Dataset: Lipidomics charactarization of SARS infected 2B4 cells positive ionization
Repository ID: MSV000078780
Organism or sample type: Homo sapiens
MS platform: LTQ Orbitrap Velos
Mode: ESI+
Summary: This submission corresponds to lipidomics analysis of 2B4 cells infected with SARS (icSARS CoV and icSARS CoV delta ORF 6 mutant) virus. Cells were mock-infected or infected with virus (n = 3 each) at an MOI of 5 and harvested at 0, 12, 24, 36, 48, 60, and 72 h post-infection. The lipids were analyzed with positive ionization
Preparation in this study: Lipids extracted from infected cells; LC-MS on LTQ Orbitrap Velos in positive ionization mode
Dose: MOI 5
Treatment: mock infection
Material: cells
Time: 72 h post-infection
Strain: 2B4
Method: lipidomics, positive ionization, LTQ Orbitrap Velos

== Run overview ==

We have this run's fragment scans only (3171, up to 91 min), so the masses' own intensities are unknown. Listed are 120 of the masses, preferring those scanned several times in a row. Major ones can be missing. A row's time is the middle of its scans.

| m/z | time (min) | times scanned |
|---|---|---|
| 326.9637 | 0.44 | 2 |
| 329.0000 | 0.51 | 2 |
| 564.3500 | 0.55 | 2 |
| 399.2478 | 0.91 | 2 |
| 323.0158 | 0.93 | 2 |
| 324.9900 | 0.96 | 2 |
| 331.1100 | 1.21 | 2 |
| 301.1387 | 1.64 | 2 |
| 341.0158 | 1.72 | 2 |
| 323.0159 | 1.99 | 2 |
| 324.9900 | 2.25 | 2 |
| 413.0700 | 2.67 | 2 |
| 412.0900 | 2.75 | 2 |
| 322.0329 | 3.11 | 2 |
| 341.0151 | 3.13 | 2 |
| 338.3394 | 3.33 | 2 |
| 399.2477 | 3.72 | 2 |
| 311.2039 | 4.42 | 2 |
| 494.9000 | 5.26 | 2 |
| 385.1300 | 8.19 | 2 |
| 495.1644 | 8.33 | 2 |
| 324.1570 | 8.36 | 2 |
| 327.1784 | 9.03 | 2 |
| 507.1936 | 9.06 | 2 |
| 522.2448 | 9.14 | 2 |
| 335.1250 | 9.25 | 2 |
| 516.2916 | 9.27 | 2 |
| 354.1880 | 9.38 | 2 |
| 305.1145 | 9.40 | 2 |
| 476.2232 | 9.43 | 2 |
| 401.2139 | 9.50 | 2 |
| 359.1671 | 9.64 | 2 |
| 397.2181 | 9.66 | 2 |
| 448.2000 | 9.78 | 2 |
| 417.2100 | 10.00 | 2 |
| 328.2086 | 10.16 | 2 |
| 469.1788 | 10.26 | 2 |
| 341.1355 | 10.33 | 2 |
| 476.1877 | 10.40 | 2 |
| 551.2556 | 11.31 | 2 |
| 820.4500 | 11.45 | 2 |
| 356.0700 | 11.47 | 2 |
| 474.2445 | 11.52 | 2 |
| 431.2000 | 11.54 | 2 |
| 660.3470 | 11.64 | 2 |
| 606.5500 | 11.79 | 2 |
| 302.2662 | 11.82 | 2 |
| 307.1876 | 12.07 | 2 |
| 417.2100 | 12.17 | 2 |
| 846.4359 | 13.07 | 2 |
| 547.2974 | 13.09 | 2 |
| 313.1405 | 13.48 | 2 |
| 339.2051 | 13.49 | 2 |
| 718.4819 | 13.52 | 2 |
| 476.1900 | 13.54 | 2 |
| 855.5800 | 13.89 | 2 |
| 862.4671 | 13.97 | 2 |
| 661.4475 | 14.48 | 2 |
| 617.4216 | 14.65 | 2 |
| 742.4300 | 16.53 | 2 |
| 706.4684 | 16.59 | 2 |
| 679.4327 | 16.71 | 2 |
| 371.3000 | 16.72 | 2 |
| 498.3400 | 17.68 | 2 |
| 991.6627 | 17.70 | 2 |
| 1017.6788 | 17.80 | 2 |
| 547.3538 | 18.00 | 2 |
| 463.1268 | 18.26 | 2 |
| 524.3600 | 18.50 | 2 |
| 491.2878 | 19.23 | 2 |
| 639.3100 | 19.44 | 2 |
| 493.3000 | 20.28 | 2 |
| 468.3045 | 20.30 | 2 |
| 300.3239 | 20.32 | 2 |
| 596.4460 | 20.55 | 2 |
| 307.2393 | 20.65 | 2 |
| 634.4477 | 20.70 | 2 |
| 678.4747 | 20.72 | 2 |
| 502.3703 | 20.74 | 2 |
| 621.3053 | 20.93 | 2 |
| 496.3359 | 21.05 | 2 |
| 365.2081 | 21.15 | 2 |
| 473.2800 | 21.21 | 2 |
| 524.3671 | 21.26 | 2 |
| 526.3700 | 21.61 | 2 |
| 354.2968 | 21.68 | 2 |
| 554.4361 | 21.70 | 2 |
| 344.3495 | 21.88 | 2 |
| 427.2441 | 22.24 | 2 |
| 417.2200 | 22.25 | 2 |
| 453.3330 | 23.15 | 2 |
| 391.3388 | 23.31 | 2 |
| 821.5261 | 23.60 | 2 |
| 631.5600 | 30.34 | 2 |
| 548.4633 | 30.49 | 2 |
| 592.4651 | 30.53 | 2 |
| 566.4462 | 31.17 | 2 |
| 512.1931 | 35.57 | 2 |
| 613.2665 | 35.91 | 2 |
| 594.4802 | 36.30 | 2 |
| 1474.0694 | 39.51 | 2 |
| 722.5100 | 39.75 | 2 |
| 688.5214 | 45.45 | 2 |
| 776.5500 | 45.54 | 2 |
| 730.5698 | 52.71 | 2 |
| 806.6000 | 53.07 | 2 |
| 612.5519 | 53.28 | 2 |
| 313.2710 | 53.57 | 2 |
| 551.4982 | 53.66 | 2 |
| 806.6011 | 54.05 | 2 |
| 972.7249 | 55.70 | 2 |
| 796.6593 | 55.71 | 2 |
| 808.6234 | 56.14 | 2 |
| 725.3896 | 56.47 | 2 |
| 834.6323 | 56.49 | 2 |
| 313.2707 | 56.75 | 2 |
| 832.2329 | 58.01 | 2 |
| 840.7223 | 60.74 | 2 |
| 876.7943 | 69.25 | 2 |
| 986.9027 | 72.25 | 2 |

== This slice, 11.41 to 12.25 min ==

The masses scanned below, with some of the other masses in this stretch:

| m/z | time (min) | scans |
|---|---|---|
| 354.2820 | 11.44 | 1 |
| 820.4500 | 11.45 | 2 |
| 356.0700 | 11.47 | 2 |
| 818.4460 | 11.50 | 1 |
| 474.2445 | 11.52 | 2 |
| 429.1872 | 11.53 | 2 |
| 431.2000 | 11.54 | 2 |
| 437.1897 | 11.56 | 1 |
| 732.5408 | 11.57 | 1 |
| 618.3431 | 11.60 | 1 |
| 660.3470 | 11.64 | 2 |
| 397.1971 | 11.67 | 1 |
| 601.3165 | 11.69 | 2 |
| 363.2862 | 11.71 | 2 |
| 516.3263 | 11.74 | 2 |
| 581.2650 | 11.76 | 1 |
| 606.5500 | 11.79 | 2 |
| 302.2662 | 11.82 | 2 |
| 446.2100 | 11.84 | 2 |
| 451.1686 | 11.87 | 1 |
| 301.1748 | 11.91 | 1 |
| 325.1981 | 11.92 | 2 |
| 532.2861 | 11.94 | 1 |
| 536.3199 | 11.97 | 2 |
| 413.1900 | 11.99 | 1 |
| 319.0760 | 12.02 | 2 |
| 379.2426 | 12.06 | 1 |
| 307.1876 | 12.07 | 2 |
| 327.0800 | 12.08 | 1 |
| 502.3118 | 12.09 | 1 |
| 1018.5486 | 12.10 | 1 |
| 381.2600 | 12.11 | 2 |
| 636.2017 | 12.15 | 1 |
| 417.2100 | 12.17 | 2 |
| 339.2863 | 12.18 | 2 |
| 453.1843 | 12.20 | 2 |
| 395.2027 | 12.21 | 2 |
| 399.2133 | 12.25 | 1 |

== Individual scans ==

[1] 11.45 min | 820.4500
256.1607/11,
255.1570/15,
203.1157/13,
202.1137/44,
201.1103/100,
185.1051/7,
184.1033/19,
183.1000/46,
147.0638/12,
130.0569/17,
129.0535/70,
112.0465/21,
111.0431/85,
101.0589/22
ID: Low-mass fragments fit 129.0535 C6H9O3+, 111.0431 C6H7O2+, 101.0589 C5H9O2+.

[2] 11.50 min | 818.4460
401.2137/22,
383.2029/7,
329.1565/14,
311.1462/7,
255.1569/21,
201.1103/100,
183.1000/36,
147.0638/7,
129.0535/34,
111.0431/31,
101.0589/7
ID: Ion C40H68NO16+, likely [M+NH4]+ of C40H64O16; structure open.
Chance of each structure for C40H64O16 [M+NH4]+: O=C1CCCCC(=O)OCCCCOC(=O)CCCCC(=O)OCCCCOC(=O)CCCCC(=O)OCCCCOC(=O)CCCCC(=O)OCCCCO1 (36%); not listed (64%)
Fragment ions: 401.2137 C20H33O8+; 383.2029 C20H31O7+; 329.1565 C16H25O7+; 311.1462 C16H23O6+; 255.1569 C14H23O4+; 201.1103 C10H17O4+; 183.1000 C10H15O3+; 147.0638 C6H11O4+; 129.0535 C6H9O3+; 111.0431 C6H7O2+; 101.0589 C5H9O2+

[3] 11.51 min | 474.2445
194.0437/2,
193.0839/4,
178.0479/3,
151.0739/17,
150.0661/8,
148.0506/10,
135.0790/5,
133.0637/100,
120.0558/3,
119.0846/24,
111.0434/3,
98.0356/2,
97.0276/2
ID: Best ion formula, uncertain: C26H36NO7+. A better scan would help confirm this.
Fragment ions: 193.0839 C11H13O3+; 151.0739 C9H11O2+; 148.0506 C9H8O2+•; 135.0790 C9H11O+; 133.0637 C9H9O+; 119.0846 C9H11+

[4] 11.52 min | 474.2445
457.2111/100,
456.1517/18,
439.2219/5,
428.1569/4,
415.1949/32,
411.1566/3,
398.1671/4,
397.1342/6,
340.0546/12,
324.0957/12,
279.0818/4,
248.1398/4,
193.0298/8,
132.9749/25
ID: Best ion formula, uncertain: C26H36NO7+. A better scan would help confirm this.

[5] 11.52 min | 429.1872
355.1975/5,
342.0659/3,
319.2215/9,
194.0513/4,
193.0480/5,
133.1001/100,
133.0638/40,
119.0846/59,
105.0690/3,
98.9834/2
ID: Best ion formula, uncertain: C24H29O7+.
Fragment ions: 193.0480 C10H9O4+; 133.1001 C10H13+; 133.0638 C9H9O+; 119.0846 C9H11+

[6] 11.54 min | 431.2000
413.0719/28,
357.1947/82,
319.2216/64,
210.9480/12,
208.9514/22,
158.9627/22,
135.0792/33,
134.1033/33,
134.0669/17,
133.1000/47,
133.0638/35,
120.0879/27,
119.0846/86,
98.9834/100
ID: Best ion formula, uncertain: C22H32NaO7+. A better scan would help confirm this.

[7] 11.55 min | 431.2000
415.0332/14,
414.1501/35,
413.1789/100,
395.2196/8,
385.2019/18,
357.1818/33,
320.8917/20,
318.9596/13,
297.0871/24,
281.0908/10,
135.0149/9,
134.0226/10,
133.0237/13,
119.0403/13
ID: Best ion formula, uncertain: C22H32NaO7+. A better scan would help confirm this. Some main peaks are unassigned, so the spectrum may be mixed.

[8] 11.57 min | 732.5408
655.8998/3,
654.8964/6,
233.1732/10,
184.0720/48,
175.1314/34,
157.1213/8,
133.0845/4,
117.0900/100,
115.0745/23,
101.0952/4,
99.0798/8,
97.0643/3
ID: Low-mass fragments fit 157.1213 C9H17O2+, 117.0900 C6H13O2+, 115.0745 C6H11O2+, 99.0798 C6H11O+.

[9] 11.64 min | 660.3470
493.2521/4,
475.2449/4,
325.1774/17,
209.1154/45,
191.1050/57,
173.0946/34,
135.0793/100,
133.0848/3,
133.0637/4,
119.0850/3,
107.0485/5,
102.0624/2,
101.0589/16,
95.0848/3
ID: [M+NH4]+ of C39H46O8, probably CC(C)(c1ccc(OCC(O)CO)cc1)c1ccc(OCC(O)COc2ccc(C(C)(C)c3ccc(OCC4CO4)cc3)cc2)cc1. Class: Benzene and substituted derivatives.
Chance of each structure for C39H46O8 [M+NH4]+: CC(C)(c1ccc(OCC(O)CO)cc1)c1ccc(OCC(O)COc2ccc(C(C)(C)c3ccc(OCC4CO4)cc3)cc2)cc1 (76%); not listed (24%)
Fragment ions: 475.2449 C30H35O5+; 325.1774 C21H25O3+; 209.1154 C12H17O3+ from *C(C)(C)c1ccc(OCC(O)CO)cc1; 191.1050 C12H15O2+ from *C(C)(C)c1ccc(OCC2CO2)cc1; 173.0946 C12H13O+; 135.0793 C9H11O+; 107.0485 C7H7O+; 101.0589 C5H9O2+

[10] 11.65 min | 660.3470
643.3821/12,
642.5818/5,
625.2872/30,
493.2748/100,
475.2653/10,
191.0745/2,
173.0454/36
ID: Composition C39H50NO8+; not identified further. Class: Benzene and substituted derivatives. A better scan would help confirm this.
Fragment ions: 493.2748 C27H41O8+; 475.2653 C27H39O7+; 173.0454 C10H7NO2+•

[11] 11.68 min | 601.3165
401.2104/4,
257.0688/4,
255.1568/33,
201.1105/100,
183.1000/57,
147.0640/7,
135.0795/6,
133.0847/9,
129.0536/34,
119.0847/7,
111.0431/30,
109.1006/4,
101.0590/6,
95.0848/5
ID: [M+H]+ of C30H48O12; probably (AA-BD)3 cyclic, O=C1CCCCC(=O)OCCCCOC(=O)CCCCC(=O)OCCCCOC(=O)CCCCC(=O)OCCCCO1 or a near isomer. Class: Carboxylic acids and derivatives.
Chance of each structure for C30H48O12 [M+H]+: (AA-BD)3 cyclic, O=C1CCCCC(=O)OCCCCOC(=O)CCCCC(=O)OCCCCOC(=O)CCCCC(=O)OCCCCO1 (39%); not listed (61%)
Fragment ions: 255.1568 C14H23O4+; 201.1105 C10H17O4+; 183.1000 C10H15O3+; 147.0640 C6H11O4+; 135.0795 C9H11O+; 133.0847 C6H13O3+; 129.0536 C6H9O3+; 119.0847 C9H11+; 111.0431 C6H7O2+; 101.0590 C5H9O2+; 95.0848 C7H11+

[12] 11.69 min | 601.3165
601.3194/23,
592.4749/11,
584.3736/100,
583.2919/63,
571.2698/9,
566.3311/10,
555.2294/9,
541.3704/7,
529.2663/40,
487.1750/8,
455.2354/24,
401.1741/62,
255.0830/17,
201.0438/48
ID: Composition C30H49O12+; not identified further. A better scan would help confirm this. Some main peaks are unassigned, so the spectrum may be mixed.

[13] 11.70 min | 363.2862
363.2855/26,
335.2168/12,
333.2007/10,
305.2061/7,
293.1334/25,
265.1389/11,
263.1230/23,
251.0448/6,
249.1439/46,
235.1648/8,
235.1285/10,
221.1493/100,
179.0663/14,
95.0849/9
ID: Low-mass fragments fit 95.0849 C7H11+.

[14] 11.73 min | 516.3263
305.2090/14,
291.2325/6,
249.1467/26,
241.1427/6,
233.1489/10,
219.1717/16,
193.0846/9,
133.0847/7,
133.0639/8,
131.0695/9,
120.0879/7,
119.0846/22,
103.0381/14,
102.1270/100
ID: Low-mass fragments fit 133.0847 C6H13O3+, 131.0695 C6H11O3+, 119.0846 C9H11+, 103.0381 C4H7O3+, 102.1270 C6H16N+.

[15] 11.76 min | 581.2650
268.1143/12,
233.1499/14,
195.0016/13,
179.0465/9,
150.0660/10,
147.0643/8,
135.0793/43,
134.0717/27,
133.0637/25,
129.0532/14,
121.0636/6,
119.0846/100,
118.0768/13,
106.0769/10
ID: Low-mass fragments fit 147.0643 C6H11O4+, 135.0793 C9H11O+, 121.0636 C8H9O+, 119.0846 C9H11+.

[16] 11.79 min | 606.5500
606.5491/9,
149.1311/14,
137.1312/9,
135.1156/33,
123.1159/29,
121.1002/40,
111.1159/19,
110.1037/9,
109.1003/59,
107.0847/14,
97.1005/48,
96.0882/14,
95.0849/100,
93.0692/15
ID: Low-mass fragments fit 149.1311 C11H17+, 137.1312 C10H17+, 135.1156 C10H15+, 123.1159 C9H15+, 121.1002 C9H13+, 111.1159 C8H15+, 109.1003 C8H13+, 107.0847 C8H11+, 97.1005 C7H13+, 95.0849 C7H11+, 93.0692 C7H9+.

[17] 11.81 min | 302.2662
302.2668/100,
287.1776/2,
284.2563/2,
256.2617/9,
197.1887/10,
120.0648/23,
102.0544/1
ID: Tentatively CCCCCCCCCCCCCNC(C(=O)O)C(C)O or a related isomer (C17H35NO3, [M+H]+). Class: Carboxylic acids and derivatives.
Fragment ions: 302.2668 precursor; 284.2563 C17H34NO2+; 256.2617 C16H34NO+; 197.1887 C13H25O+; 120.0648 C4H10NO3+; 102.0544 C4H8NO2+

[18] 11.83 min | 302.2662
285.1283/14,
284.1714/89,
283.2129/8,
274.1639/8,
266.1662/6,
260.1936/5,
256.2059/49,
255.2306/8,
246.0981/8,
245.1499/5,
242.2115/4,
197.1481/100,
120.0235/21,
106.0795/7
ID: Composition C17H36NO3+; not identified further. A better scan would help confirm this. Some main peaks are unassigned, so the spectrum may be mixed.

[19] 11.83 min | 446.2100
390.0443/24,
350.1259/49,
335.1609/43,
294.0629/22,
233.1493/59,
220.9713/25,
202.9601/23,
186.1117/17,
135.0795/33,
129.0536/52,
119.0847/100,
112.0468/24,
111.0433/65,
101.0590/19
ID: Low-mass fragments fit 135.0795 C9H11O+, 129.0536 C6H9O3+, 119.0847 C9H11+, 111.0433 C6H7O2+, 101.0590 C5H9O2+.

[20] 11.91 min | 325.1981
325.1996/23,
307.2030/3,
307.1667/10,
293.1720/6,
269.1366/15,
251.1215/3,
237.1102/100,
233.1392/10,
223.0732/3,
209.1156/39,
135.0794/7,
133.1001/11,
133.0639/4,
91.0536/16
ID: Best ion formula, uncertain: C18H29O5+. A better scan would help confirm this.
Fragment ions: 325.1996 precursor; 293.1720 C17H25O4+; 269.1366 C14H21O5+; 237.1102 C13H17O4+; 209.1156 C12H17O3+; 135.0794 C9H11O+; 133.1001 C10H13+; 133.0639 C9H9O+; 91.0536 C7H7+

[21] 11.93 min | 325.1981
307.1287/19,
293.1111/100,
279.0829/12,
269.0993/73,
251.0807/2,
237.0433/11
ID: Best ion formula, uncertain: C18H29O5+. A better scan would help confirm this. Some main peaks are unassigned, so the spectrum may be mixed.

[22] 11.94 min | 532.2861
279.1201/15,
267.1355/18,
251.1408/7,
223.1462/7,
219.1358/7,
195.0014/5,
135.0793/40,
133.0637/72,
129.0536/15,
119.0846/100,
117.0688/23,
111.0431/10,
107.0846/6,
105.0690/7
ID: Formula candidates: C29H42NO8+, score 0.86. Under C29H42NO8+: assigned product ions: 279.1201 C15H19O5+, 267.1355 C18H19O2+, 251.1408 C18H19O+, 223.1462 C17H19+, 219.1358 C14H19O2+, 135.0793 C9H11O+, 133.0637 C9H9O+, 129.0536 C6H9O3+, 119.0846 C9H11+, 117.0688 C9H9+, 111.0431 C6H7O2+, 107.0846 C8H11+, 105.0690 C8H9+.

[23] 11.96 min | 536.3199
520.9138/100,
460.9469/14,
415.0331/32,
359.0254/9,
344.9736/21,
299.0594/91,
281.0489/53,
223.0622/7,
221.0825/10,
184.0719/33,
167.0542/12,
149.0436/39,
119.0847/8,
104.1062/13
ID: Low-mass fragments fit 149.0436 C5H9O5+, 119.0847 C9H11+, 104.1062 C5H14NO+.

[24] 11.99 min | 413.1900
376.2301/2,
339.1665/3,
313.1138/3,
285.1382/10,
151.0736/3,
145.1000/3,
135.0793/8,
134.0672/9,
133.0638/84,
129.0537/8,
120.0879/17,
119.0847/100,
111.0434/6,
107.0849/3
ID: Formula C22H30O6 ([M+Na]+), rings plus double bonds: 8. No structure assigned.
Fragment ions: 135.0793 C9H11O+; 133.0638 C9H9O+; 129.0537 C6H9O3+; 119.0847 C9H11+; 111.0434 C6H7O2+

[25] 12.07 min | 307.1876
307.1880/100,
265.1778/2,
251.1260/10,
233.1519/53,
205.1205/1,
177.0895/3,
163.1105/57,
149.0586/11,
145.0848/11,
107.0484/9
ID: Composition C18H27O4+; not identified further.
Fragment ions: 307.1880 precursor; 251.1260 C14H19O4+; 233.1519 C15H21O2+; 177.0895 C11H13O2+; 163.1105 C11H15O+; 149.0586 C9H9O2+; 145.0848 C7H13O3+; 107.0484 C7H7O+

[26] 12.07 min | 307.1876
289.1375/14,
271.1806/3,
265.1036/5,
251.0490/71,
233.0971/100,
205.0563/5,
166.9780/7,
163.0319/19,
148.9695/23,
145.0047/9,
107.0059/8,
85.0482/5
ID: Composition C18H27O4+; not identified further. A better scan would help confirm this. Some main peaks are unassigned, so the spectrum may be mixed.

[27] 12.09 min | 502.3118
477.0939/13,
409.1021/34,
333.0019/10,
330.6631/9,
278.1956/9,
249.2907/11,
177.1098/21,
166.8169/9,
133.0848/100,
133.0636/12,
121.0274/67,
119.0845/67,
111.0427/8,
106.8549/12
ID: Best ion formula, uncertain: C29H44NO6+. A better scan would help confirm this.
Fragment ions: 133.0636 C9H9O+; 121.0274 C7H5O2+; 119.0845 C9H11+; 111.0427 C6H7O2+

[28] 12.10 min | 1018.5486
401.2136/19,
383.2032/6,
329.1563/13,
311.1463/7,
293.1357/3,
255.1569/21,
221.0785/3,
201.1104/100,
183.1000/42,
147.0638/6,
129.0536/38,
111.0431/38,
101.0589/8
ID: Ion C50H84NO20+, likely [M+NH4]+ of C50H80O20; structure open.
Chance of each structure for C50H80O20 [M+NH4]+: O=C1CCCCC(=O)OCCCCOC(=O)CCCCC(=O)OCCCCOC(=O)CCCCC(=O)OCCCCOC(=O)CCCCC(=O)OCCCCOC(=O)CCCCC(=O)OCCCCO1 (13%); not listed (87%)
Fragment ions: 401.2136 C20H33O8+; 383.2032 C20H31O7+; 329.1563 C16H25O7+; 311.1463 C16H23O6+; 255.1569 C14H23O4+; 201.1104 C10H17O4+; 183.1000 C10H15O3+; 147.0638 C6H11O4+; 129.0536 C6H9O3+; 111.0431 C6H7O2+; 101.0589 C5H9O2+

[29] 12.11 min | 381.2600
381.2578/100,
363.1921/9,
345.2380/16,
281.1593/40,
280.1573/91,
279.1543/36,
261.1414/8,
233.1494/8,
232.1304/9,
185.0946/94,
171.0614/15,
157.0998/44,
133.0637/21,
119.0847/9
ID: Low-mass fragments fit 157.0998 C12H13+, 119.0847 C9H11+.

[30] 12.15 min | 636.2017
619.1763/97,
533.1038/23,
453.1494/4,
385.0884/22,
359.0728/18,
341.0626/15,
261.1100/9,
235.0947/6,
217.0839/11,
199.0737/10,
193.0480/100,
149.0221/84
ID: Ion C33H34NO12+, likely [M+NH4]+ of C33H30O12; structure open.
Fragment ions: 619.1763 C33H31O12+; 533.1038 C28H21O11+; 385.0884 C20H17O8+; 359.0728 C18H15O8+; 341.0626 C18H13O7+; 261.1100 C15H17O4+; 235.0947 C13H15O4+; 217.0839 C13H13O3+; 199.0737 C13H11O2+; 193.0480 C10H9O4+; 149.0221 C8H5O3+

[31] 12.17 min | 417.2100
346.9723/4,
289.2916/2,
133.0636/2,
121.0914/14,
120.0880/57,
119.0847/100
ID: Low-mass fragments fit 119.0847 C9H11+. Formula candidates: C21H29N4O5+, score 0.24.

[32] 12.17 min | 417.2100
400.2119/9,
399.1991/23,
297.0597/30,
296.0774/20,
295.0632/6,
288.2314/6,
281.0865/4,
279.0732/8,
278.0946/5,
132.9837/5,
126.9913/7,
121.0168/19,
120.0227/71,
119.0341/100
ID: Best ion formula, uncertain: C21H29N4O5+.

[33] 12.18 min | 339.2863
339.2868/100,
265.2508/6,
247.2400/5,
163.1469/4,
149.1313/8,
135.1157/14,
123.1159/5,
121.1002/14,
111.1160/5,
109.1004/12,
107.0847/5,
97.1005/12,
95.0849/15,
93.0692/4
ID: Composition C21H39O3+; not identified further.
Fragment ions: 339.2868 precursor; 265.2508 C18H33O+; 247.2400 C18H31+; 163.1469 C12H19+; 149.1313 C11H17+; 135.1157 C10H15+; 123.1159 C9H15+; 121.1002 C9H13+; 111.1160 C8H15+; 109.1004 C8H13+; 107.0847 C8H11+; 97.1005 C7H13+; 95.0849 C7H11+; 93.0692 C7H9+

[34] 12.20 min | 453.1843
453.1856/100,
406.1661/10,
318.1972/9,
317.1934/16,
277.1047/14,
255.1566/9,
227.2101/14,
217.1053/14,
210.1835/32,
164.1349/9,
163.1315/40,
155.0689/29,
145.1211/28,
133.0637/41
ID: Low-mass fragments fit 163.1315 C8H19O3+, 155.0689 C8H11O3+, 145.1211 C8H17O2+. Formula candidates: C21H29N2O9+, score 0.10.

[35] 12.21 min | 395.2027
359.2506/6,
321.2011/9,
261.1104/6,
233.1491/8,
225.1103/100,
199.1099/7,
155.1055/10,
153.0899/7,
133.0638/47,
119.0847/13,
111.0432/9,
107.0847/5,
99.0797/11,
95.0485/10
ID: Formula candidates: C21H31O7+, score 0.64. Top candidate: [M+H]+ of C21H30O7. Under C21H31O7+: assigned product ions: 261.1104 C15H17O4+, 225.1103 C12H17O4+, 199.1099 C14H15O+, 155.1055 C9H15O2+, 153.0899 C9H13O2+, 133.0638 C9H9O+, 119.0847 C9H11+, 111.0432 C6H7O2+, 107.0847 C8H11+, 99.0797 C6H11O+, 95.0485 C6H7O+.

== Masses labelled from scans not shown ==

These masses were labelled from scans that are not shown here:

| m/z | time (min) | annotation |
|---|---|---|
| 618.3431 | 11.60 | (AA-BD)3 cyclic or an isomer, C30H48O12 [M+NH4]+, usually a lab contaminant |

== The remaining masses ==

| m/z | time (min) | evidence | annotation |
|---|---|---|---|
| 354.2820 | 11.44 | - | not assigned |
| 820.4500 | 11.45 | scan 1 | not assigned |
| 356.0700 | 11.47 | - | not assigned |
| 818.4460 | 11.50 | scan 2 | probably C40H64O16 [M+NH4]+ |
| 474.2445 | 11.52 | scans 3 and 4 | tentatively C26H36NO7+ |
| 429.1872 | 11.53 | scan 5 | tentatively C24H29O7+ |
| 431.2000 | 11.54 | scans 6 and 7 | tentatively C22H32NaO7+ |
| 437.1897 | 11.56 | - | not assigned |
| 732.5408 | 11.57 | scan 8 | not assigned |
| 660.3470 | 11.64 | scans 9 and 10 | likely CC(C)(c1ccc(OCC(O)CO)cc1)c1ccc(OCC(O)COc2ccc(C(C)(C)c3ccc(OCC4CO4)cc3)cc2)cc1, C39H46O8 [M+NH4]+, usually a lab contaminant |
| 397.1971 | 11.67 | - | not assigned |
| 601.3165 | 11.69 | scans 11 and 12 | likely (AA-BD)3 cyclic or an isomer, C30H48O12 [M+H]+, usually a lab contaminant |
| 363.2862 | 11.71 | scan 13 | not assigned |
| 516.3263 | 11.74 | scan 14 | not assigned |
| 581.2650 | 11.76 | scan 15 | not assigned |
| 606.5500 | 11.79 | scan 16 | not assigned |
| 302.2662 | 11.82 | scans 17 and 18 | tentatively CCCCCCCCCCCCCNC(C(=O)O)C(C)O or an isomer, C17H35NO3 [M+H]+ |
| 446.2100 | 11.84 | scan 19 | not assigned |
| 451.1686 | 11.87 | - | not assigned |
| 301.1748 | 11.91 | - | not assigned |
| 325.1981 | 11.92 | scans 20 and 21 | tentatively C18H29O5+ |
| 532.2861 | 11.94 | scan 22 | not assigned |
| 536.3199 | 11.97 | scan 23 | not assigned |
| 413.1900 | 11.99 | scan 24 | probably C22H30O6 [M+Na]+ |
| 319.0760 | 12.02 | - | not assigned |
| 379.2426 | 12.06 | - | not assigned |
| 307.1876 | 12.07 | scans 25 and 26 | C18H27O4+ |
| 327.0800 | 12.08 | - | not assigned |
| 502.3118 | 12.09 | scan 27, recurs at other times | tentatively C29H44NO6+ (perhaps background, or a peak's tail) |
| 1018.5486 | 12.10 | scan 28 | probably C50H80O20 [M+NH4]+ |
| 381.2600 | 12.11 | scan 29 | not assigned |
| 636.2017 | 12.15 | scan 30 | probably C33H30O12 [M+NH4]+ |
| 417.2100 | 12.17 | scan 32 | tentatively C21H29N4O5+ |
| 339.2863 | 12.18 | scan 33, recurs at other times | C21H39O3+ (perhaps background, or a peak's tail) |
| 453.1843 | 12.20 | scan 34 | not assigned |
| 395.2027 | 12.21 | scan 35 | not assigned |
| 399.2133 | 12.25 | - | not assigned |